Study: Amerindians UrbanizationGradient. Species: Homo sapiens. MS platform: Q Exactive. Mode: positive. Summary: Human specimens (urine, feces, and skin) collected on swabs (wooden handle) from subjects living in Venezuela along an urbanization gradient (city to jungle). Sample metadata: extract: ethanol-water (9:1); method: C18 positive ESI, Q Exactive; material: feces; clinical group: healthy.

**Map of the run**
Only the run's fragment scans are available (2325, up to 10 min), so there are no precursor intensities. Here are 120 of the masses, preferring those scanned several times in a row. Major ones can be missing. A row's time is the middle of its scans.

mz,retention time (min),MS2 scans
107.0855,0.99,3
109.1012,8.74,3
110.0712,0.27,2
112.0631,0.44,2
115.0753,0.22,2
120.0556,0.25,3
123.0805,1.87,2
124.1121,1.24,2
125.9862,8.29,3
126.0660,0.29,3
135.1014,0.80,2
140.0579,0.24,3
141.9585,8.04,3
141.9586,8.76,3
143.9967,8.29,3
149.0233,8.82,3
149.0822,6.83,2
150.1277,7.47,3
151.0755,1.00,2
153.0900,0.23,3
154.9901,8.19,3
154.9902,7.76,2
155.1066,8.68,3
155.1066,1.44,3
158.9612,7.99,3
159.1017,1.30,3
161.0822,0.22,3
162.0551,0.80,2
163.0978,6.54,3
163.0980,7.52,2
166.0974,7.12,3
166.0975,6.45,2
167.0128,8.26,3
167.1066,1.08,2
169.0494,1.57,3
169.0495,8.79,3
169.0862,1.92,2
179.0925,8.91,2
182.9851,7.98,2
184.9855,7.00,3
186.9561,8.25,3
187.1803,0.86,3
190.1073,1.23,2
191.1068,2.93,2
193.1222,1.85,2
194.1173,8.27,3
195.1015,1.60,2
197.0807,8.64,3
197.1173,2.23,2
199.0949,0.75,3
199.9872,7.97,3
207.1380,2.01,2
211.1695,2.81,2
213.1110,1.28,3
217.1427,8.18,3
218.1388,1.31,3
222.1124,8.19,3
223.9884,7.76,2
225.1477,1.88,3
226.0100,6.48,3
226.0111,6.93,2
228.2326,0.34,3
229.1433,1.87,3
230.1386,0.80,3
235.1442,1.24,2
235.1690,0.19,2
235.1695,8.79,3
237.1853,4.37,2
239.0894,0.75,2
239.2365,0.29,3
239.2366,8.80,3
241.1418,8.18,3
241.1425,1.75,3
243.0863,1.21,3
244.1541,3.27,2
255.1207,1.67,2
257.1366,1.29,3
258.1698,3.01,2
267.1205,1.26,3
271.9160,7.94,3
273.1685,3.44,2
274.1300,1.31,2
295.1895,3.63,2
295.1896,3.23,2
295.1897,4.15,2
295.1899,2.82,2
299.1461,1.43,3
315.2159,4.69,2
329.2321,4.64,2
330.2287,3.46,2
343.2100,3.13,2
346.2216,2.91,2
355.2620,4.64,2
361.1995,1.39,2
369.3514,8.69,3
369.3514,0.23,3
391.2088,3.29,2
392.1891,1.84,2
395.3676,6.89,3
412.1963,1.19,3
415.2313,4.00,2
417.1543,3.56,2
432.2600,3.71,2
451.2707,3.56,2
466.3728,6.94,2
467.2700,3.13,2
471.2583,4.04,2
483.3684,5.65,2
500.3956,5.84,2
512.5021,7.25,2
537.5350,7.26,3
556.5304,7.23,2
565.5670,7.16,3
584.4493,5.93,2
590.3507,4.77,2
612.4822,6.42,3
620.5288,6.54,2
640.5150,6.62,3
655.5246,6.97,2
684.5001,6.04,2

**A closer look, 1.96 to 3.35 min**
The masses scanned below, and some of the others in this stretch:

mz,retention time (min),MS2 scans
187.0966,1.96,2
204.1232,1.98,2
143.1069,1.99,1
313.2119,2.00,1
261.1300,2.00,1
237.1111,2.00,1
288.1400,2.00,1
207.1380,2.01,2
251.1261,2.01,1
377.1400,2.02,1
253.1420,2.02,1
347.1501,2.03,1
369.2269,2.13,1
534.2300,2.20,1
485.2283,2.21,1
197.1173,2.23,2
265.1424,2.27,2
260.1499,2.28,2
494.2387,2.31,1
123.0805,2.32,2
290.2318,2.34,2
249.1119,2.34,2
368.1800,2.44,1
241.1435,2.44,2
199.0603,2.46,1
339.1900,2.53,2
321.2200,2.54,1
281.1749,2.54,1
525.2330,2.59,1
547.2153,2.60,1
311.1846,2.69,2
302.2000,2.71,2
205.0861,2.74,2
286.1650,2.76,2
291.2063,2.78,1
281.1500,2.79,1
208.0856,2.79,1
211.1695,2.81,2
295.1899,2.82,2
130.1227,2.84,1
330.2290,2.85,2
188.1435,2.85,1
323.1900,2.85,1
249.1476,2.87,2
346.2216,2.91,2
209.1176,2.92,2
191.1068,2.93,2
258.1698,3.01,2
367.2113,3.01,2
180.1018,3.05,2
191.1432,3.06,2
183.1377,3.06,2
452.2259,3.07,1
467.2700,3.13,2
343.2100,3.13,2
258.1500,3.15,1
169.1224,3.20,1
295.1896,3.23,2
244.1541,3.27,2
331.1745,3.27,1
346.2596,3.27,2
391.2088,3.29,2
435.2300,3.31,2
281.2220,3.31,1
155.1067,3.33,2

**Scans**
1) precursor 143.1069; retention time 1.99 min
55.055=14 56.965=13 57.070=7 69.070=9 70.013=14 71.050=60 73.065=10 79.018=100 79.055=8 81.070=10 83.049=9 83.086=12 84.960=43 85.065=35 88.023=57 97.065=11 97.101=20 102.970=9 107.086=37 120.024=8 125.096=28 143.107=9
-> C8H15O2+; most likely C8H14O2 as [M+H]+. No structure assigned. (p = 0.84).
Fragment ions: 55.055 C4H7+; 57.070 C4H9+; 69.070 C5H9+; 71.050 C4H7O+; 73.065 C4H9O+; 79.055 C6H7+; 81.070 C6H9+; 83.049 C5H7O+; 83.086 C6H11+; 85.065 C5H9O+; 97.065 C6H9O+; 97.101 C7H13+; 107.086 C8H11+; 143.107 C8H15O2+ precursor

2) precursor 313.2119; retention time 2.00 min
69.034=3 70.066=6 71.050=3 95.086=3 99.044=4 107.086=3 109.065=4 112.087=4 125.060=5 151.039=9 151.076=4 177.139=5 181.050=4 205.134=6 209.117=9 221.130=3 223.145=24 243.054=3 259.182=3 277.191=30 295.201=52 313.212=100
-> Formula C16H28N2O4 ([M+H]+), rings plus double bonds: 4. No structure assigned.
Fragment ions: 69.034 C4H5O+; 70.066 C4H8N+; 71.050 C4H7O+; 95.086 C7H11+; 99.044 C5H7O2+; 107.086 C8H11+; 109.065 C7H9O+; 125.060 C7H9O2+; 151.039 C8H7O3+; 151.076 C9H11O2+; 177.139 C11H17N2+; 209.117 C12H17O3+; 223.145 C12H19N2O2+; 277.191 C16H25N2O2+; 295.201 C16H27N2O3+; 313.212 C16H29N2O4+ precursor

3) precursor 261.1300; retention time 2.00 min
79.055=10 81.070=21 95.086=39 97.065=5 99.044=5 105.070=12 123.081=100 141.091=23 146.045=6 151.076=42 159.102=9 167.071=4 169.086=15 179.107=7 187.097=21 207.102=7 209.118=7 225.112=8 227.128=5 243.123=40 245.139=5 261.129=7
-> [M+Na]+ of C10H22O6, probably pentaethylene glycol, OCCOCCOCCOCCOCCO. (p = 0.79). Class: Organooxygen compounds. This ion alone may not settle the call.
Fragment ions: 79.055 C6H7+; 81.070 C6H9+; 95.086 C7H11+; 97.065 C6H9O+; 99.044 C5H7O2+; 105.070 C8H9+; 141.091 C8H13O2+; 151.076 C9H11O2+; 159.102 C8H15O3+; 169.086 C9H13O3+; 187.097 C9H15O4+; 261.129 C10H22NaO6+ precursor

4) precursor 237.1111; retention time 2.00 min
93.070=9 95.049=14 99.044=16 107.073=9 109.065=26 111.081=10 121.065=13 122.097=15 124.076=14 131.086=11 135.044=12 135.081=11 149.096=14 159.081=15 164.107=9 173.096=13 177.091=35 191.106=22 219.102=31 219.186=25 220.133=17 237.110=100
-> C11H18NaO4+; most likely C11H18O4 as [M+Na]+. No structure assigned. This ion alone may not settle the call. (p = 0.86).
Fragment ions: 93.070 C7H9+; 95.049 C6H7O+; 99.044 C5H7O2+; 109.065 C7H9O+; 111.081 C7H11O+; 121.065 C8H9O+; 131.086 C10H11+; 135.044 C8H7O2+; 159.081 C11H11O+; 177.091 C11H13O2+; 237.110 C11H18NaO4+ precursor

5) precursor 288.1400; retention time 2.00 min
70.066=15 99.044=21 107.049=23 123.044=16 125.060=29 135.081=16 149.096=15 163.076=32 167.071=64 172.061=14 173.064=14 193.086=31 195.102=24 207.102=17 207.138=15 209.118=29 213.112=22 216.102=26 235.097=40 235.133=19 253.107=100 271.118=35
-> Small ions: 107.049 C7H7O+, 70.066 C4H8N+. Commonly read as 70.066 (proline immonium), though other structures fit.

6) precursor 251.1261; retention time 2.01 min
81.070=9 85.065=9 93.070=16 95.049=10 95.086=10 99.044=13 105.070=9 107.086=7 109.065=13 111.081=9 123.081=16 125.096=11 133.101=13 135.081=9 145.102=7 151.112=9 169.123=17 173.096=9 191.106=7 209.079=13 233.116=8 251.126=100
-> Precursor loses H2O to 233.116, C3H6 to 209.079. Small ions: 169.123 C10H17O2+, 151.112 C10H15O+, 111.081 C7H11O+, 109.065 C7H9O+, 107.086 C8H11+, 105.070 C8H9+, 99.044 C5H7O2+, 95.086 C7H11+, 95.049 C6H7O+, 93.070 C7H9+, 85.065 C5H9O+, 81.070 C6H9+.

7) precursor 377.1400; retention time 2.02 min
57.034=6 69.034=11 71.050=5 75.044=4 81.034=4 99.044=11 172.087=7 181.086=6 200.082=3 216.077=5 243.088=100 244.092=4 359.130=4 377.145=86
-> Small ions: 99.044 C5H7O2+, 69.034 C4H5O+, 57.034 C3H5O+.

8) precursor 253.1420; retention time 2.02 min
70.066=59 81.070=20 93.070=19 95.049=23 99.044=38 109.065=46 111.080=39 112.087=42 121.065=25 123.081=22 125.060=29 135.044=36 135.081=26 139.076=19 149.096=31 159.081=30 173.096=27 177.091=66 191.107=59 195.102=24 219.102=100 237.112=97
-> Small ions: 125.060 C7H9O2+, 121.065 C8H9O+, 109.065 C7H9O+, 99.044 C5H7O2+, 93.070 C7H9+, 81.070 C6H9+, 70.066 C4H8N+. Commonly read as 70.066 (proline immonium), though other structures fit.

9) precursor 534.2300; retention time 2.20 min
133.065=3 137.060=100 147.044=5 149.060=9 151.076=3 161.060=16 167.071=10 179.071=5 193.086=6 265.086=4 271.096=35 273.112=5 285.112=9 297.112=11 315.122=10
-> C27H36NO10+; most likely C27H32O10 as [M+NH4]+. No structure assigned. (p = 0.78).
Fragment ions: 137.060 C8H9O2+; 147.044 C9H7O2+; 149.060 C9H9O2+; 161.060 C10H9O2+; 167.071 C9H11O3+; 179.071 C10H11O3+; 193.086 C11H13O3+; 265.086 C17H13O3+; 271.096 C16H15O4+; 273.112 C16H17O4+; 285.112 C17H17O4+; 297.112 C18H17O4+; 315.122 C18H19O5+
Chance of each structure for C27H32O10 [M+NH4]+: 18% COc1cc(C(O)C(CO)Oc2ccc(C(O)C(CO)c3ccc(O)c(OC)c3)cc2OC)ccc1O; 82% not listed

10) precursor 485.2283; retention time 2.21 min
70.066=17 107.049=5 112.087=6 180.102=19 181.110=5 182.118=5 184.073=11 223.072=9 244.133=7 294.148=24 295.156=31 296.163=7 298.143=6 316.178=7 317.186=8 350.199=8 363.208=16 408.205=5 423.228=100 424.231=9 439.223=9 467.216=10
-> The ion is best explained as C26H33N2O7+.
Fragment ions: 70.066 C4H8N+; 107.049 C7H7O+; 180.102 C10H14NO2+; 182.118 C10H16NO2+; 223.072 C10H11N2O4+; 244.133 C15H18NO2+; 294.148 C19H20NO2+; 295.156 C19H21NO2+•; 296.163 C19H22NO2+; 298.143 C18H20NO3+; 317.186 C18H25N2O3+; 363.208 C23H27N2O2+; 423.228 C25H31N2O4+; 439.223 C25H31N2O5+; 467.216 C26H31N2O6+

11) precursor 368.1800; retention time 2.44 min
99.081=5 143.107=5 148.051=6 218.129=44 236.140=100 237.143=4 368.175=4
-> C17H26N3O6+; most likely C17H25N3O6 as [M+H]+. No structure assigned. (p = 0.91). Class: Pyrimidine nucleosides.
Fragment ions: 99.081 C6H11O+; 143.107 C8H15O2+; 148.051 C7H6N3O+; 218.129 C12H16N3O+; 236.140 C12H18N3O2+
Chance of each structure for C17H25N3O6 [M+H]+: 15% CCCCCC(O)c1cnc2ccn(C3OC(CO)C(O)C3O)c(=O)n12 (in silico); 85% not listed

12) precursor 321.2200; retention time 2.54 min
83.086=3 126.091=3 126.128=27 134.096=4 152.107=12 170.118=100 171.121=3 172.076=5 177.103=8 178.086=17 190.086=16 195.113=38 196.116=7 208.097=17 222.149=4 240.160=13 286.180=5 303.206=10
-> Small ions: 126.128 C8H16N+.

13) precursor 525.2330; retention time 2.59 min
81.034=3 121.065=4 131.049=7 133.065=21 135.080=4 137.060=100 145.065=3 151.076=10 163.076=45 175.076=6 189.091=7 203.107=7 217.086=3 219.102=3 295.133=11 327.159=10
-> [M+H]+ of C26H36O11; a weak lead is Secoisolariciresinol monoglucoside, COc1cc(CC(CO)C(COC2OC(CO)C(O)C(O)C2O)Cc2ccc(O)c(OC)c2)ccc1O or something close to it. (p = 0.51). Class: Lignan glycosides.
Fragment ions: 131.049 C9H7O+; 133.065 C9H9O+; 137.060 C8H9O2+; 151.076 C9H11O2+; 163.076 C10H11O2+; 175.076 C11H11O2+; 189.091 C12H13O2+; 203.107 C13H15O2+; 327.159 C20H23O4+
Chance of each structure for C26H36O11 [M+H]+: 27% Secoisolariciresinol monoglucoside, COc1cc(CC(CO)C(COC2OC(CO)C(O)C(O)C2O)Cc2ccc(O)c(OC)c2)ccc1O; 73% not listed

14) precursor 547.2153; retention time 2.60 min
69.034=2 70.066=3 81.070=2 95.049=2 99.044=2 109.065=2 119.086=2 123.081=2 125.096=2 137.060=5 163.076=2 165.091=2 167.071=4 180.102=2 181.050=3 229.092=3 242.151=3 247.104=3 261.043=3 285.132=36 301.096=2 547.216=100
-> Elutes with scan 13, and the two masses fit one molecule, C26H36O11, as [M+H]+ there and [M+Na]+ here. The ion is then C26H36NaO11+.
Fragment ions: 69.034 C4H5O+; 81.070 C6H9+; 95.049 C6H7O+; 99.044 C5H7O2+; 109.065 C7H9O+; 119.086 C9H11+; 137.060 C8H9O2+; 163.076 C10H11O2+; 165.091 C10H13O2+; 167.071 C9H11O3+; 181.050 C9H9O4+; 229.092 C7H17O8+; 547.216 C26H36NaO11+ precursor

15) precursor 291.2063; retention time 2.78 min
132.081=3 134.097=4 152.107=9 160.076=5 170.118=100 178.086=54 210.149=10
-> Ion formula probably C17H27N2O2+. (p = 0.81).
Fragment ions: 152.107 C9H14NO+; 160.076 C10H10NO+; 170.118 C9H16NO2+; 178.086 C10H12NO2+; 210.149 C12H20NO2+

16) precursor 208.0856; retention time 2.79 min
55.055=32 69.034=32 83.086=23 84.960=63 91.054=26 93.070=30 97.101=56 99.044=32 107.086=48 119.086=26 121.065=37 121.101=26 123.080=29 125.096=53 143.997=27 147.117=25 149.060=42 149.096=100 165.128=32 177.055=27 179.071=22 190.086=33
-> Small ions: 99.044 C5H7O2+, 91.054 C7H7+, 69.034 C4H5O+, 55.055 C4H7+. Commonly read as 91.054 (benzyl or tropylium), though other structures fit.

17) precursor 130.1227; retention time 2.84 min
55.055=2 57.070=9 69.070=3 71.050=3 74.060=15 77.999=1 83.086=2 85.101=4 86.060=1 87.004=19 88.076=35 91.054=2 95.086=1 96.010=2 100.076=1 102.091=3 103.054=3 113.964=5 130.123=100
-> C7H16NO+; most likely C7H15NO as [M+H]+. No structure assigned. (p = 0.93).
Fragment ions: 55.055 C4H7+; 57.070 C4H9+; 69.070 C5H9+; 71.050 C4H7O+; 74.060 C3H8NO+; 83.086 C6H11+; 85.101 C6H13+; 88.076 C4H10NO+; 102.091 C5H12NO+; 130.123 C7H16NO+ precursor
Chance of each structure for C7H15NO [M+H]+: 45% Heptanamide, CCCCCCC(N)=O; 55% not listed

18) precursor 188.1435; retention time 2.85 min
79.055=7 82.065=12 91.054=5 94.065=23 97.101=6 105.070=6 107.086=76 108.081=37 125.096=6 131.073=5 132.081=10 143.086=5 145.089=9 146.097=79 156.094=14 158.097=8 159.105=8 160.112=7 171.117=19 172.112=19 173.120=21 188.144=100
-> The ion is C13H18N+. (p = 0.94).
Fragment ions: 79.055 C6H7+; 82.065 C5H8N+; 91.054 C7H7+; 94.065 C6H8N+; 97.101 C7H13+; 105.070 C8H9+; 107.086 C8H11+; 108.081 C7H10N+; 132.081 C9H10N+; 143.086 C11H11+; 145.089 C10H11N+•; 146.097 C10H12N+; 156.094 C12H12+•; 158.097 C11H12N+; 159.105 C11H13N+•; 160.112 C11H14N+; 171.117 C13H15+; 172.112 C12H14N+; 173.120 C12H15N+•; 188.144 C13H18N+ precursor

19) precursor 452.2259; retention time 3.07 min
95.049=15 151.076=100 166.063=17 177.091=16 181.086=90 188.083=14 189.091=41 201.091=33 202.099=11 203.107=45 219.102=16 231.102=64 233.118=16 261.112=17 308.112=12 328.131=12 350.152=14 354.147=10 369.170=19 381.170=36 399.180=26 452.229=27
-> Ranked ion formulas (unconfirmed): C23H34NO8+ 0.22. Small ions: 95.049 C6H7O+.

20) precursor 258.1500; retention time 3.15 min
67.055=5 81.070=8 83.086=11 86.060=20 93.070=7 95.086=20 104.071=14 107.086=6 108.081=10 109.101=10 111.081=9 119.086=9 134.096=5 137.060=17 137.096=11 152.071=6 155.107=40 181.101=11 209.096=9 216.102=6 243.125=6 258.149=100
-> The ion is C16H20NO2+. This scan alone may not settle the call. (p = 0.91).
Fragment ions: 67.055 C5H7+; 81.070 C6H9+; 83.086 C6H11+; 86.060 C4H8NO+; 93.070 C7H9+; 95.086 C7H11+; 104.071 C4H10NO2+; 107.086 C8H11+; 108.081 C7H10N+; 109.101 C8H13+; 111.081 C7H11O+; 119.086 C9H11+; 134.096 C9H12N+; 137.060 C8H9O2+; 137.096 C9H13O+; 152.071 C8H10NO2+; 155.107 C9H15O2+; 181.101 C14H13+; 209.096 C15H13O+; 216.102 C13H14NO2+; 243.125 C15H17NO2+•; 258.149 C16H20NO2+ precursor

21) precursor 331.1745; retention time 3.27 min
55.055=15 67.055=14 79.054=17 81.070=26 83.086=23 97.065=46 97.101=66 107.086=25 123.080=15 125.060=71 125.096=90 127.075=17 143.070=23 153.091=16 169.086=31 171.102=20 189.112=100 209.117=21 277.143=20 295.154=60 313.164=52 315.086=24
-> The ion is C16H27O7+. (p = 0.94).
Fragment ions: 55.055 C4H7+; 67.055 C5H7+; 79.054 C6H7+; 81.070 C6H9+; 83.086 C6H11+; 97.065 C6H9O+; 97.101 C7H13+; 107.086 C8H11+; 125.060 C7H9O2+; 127.075 C7H11O2+; 143.070 C7H11O3+; 153.091 C9H13O2+; 169.086 C9H13O3+; 171.102 C9H15O3+; 189.112 C9H17O4+; 209.117 C12H17O3+; 277.143 C16H21O4+; 295.154 C16H23O5+; 313.164 C16H25O6+

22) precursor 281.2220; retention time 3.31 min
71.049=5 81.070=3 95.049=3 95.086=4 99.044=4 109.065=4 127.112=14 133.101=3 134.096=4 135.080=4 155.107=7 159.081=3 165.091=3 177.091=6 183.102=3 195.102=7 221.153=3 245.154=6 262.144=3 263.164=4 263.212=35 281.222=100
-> C16H29N2O2+; most likely C16H28N2O2 as [M+H]+. No structure assigned. (p = 0.75).
Fragment ions: 71.049 C4H7O+; 81.070 C6H9+; 95.049 C6H7O+; 95.086 C7H11+; 99.044 C5H7O2+; 109.065 C7H9O+; 127.112 C8H15O+; 134.096 C9H12N+; 155.107 C9H15O2+; 165.091 C10H13O2+; 221.153 C14H21O2+; 263.212 C16H27N2O+; 281.222 C16H29N2O2+ precursor

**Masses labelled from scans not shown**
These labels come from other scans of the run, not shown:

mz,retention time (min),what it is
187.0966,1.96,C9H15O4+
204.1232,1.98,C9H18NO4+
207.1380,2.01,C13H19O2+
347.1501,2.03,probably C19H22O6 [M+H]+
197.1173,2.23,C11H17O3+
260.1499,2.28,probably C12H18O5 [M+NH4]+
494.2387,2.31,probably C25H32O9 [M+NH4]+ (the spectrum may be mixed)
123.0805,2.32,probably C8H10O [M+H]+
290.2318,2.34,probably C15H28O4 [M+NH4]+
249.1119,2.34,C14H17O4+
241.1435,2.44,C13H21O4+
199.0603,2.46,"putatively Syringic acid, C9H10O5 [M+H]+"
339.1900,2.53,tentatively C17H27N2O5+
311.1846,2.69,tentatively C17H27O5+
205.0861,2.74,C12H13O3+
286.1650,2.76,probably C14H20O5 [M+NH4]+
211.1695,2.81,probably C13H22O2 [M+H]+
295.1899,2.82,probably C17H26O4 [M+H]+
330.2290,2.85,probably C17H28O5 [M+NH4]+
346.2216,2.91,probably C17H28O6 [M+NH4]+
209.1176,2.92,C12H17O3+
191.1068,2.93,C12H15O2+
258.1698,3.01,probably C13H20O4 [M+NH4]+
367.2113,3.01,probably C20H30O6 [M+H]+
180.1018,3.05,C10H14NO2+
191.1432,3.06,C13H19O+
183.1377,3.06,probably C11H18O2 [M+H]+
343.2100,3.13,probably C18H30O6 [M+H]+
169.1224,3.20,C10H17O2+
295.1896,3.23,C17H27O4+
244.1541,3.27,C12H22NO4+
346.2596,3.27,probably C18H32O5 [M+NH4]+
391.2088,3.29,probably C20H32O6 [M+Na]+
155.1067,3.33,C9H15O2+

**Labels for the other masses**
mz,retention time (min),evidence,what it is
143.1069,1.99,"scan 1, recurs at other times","probably C8H14O2 [M+H]+ (perhaps background, or a peak's tail)"
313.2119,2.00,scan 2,probably C16H28N2O4 [M+H]+
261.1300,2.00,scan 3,"likely pentaethylene glycol, C10H22O6 [M+Na]+, usually a lab contaminant"
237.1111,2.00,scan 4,probably C11H18O4 [M+Na]+
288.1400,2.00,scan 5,unlabelled
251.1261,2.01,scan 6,unlabelled
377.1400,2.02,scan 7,unlabelled
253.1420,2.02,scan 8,unlabelled
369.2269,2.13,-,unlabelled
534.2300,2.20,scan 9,probably C27H32O10 [M+NH4]+
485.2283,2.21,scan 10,C26H33N2O7+
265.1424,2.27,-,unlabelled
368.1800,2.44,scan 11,probably C17H25N3O6 [M+H]+
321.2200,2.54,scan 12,unlabelled
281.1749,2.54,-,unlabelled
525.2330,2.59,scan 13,"tentatively Secoisolariciresinol monoglucoside or an isomer, C26H36O11 [M+H]+"
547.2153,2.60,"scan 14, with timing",probably [M+Na]+ of the molecule that gives 525.2330 (tentatively Secoisolariciresinol monoglucoside or an isomer)
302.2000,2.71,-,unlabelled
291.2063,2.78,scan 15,tentatively C17H27N2O2+
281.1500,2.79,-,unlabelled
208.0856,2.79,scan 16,unlabelled
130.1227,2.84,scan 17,probably C7H15NO [M+H]+
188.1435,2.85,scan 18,C13H18N+
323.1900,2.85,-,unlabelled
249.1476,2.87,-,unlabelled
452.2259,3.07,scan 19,unlabelled
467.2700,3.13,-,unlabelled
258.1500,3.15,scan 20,probably C16H20NO2+
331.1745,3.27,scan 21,C16H27O7+
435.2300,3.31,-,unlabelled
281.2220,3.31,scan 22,probably C16H28N2O2 [M+H]+

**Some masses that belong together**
- At 2.59 min, 2 masses probably come from one molecule, tentatively Secoisolariciresinol monoglucoside or an isomer (C26H36O11): 525.2330 [M+H]+ and 547.2153 [M+Na]+.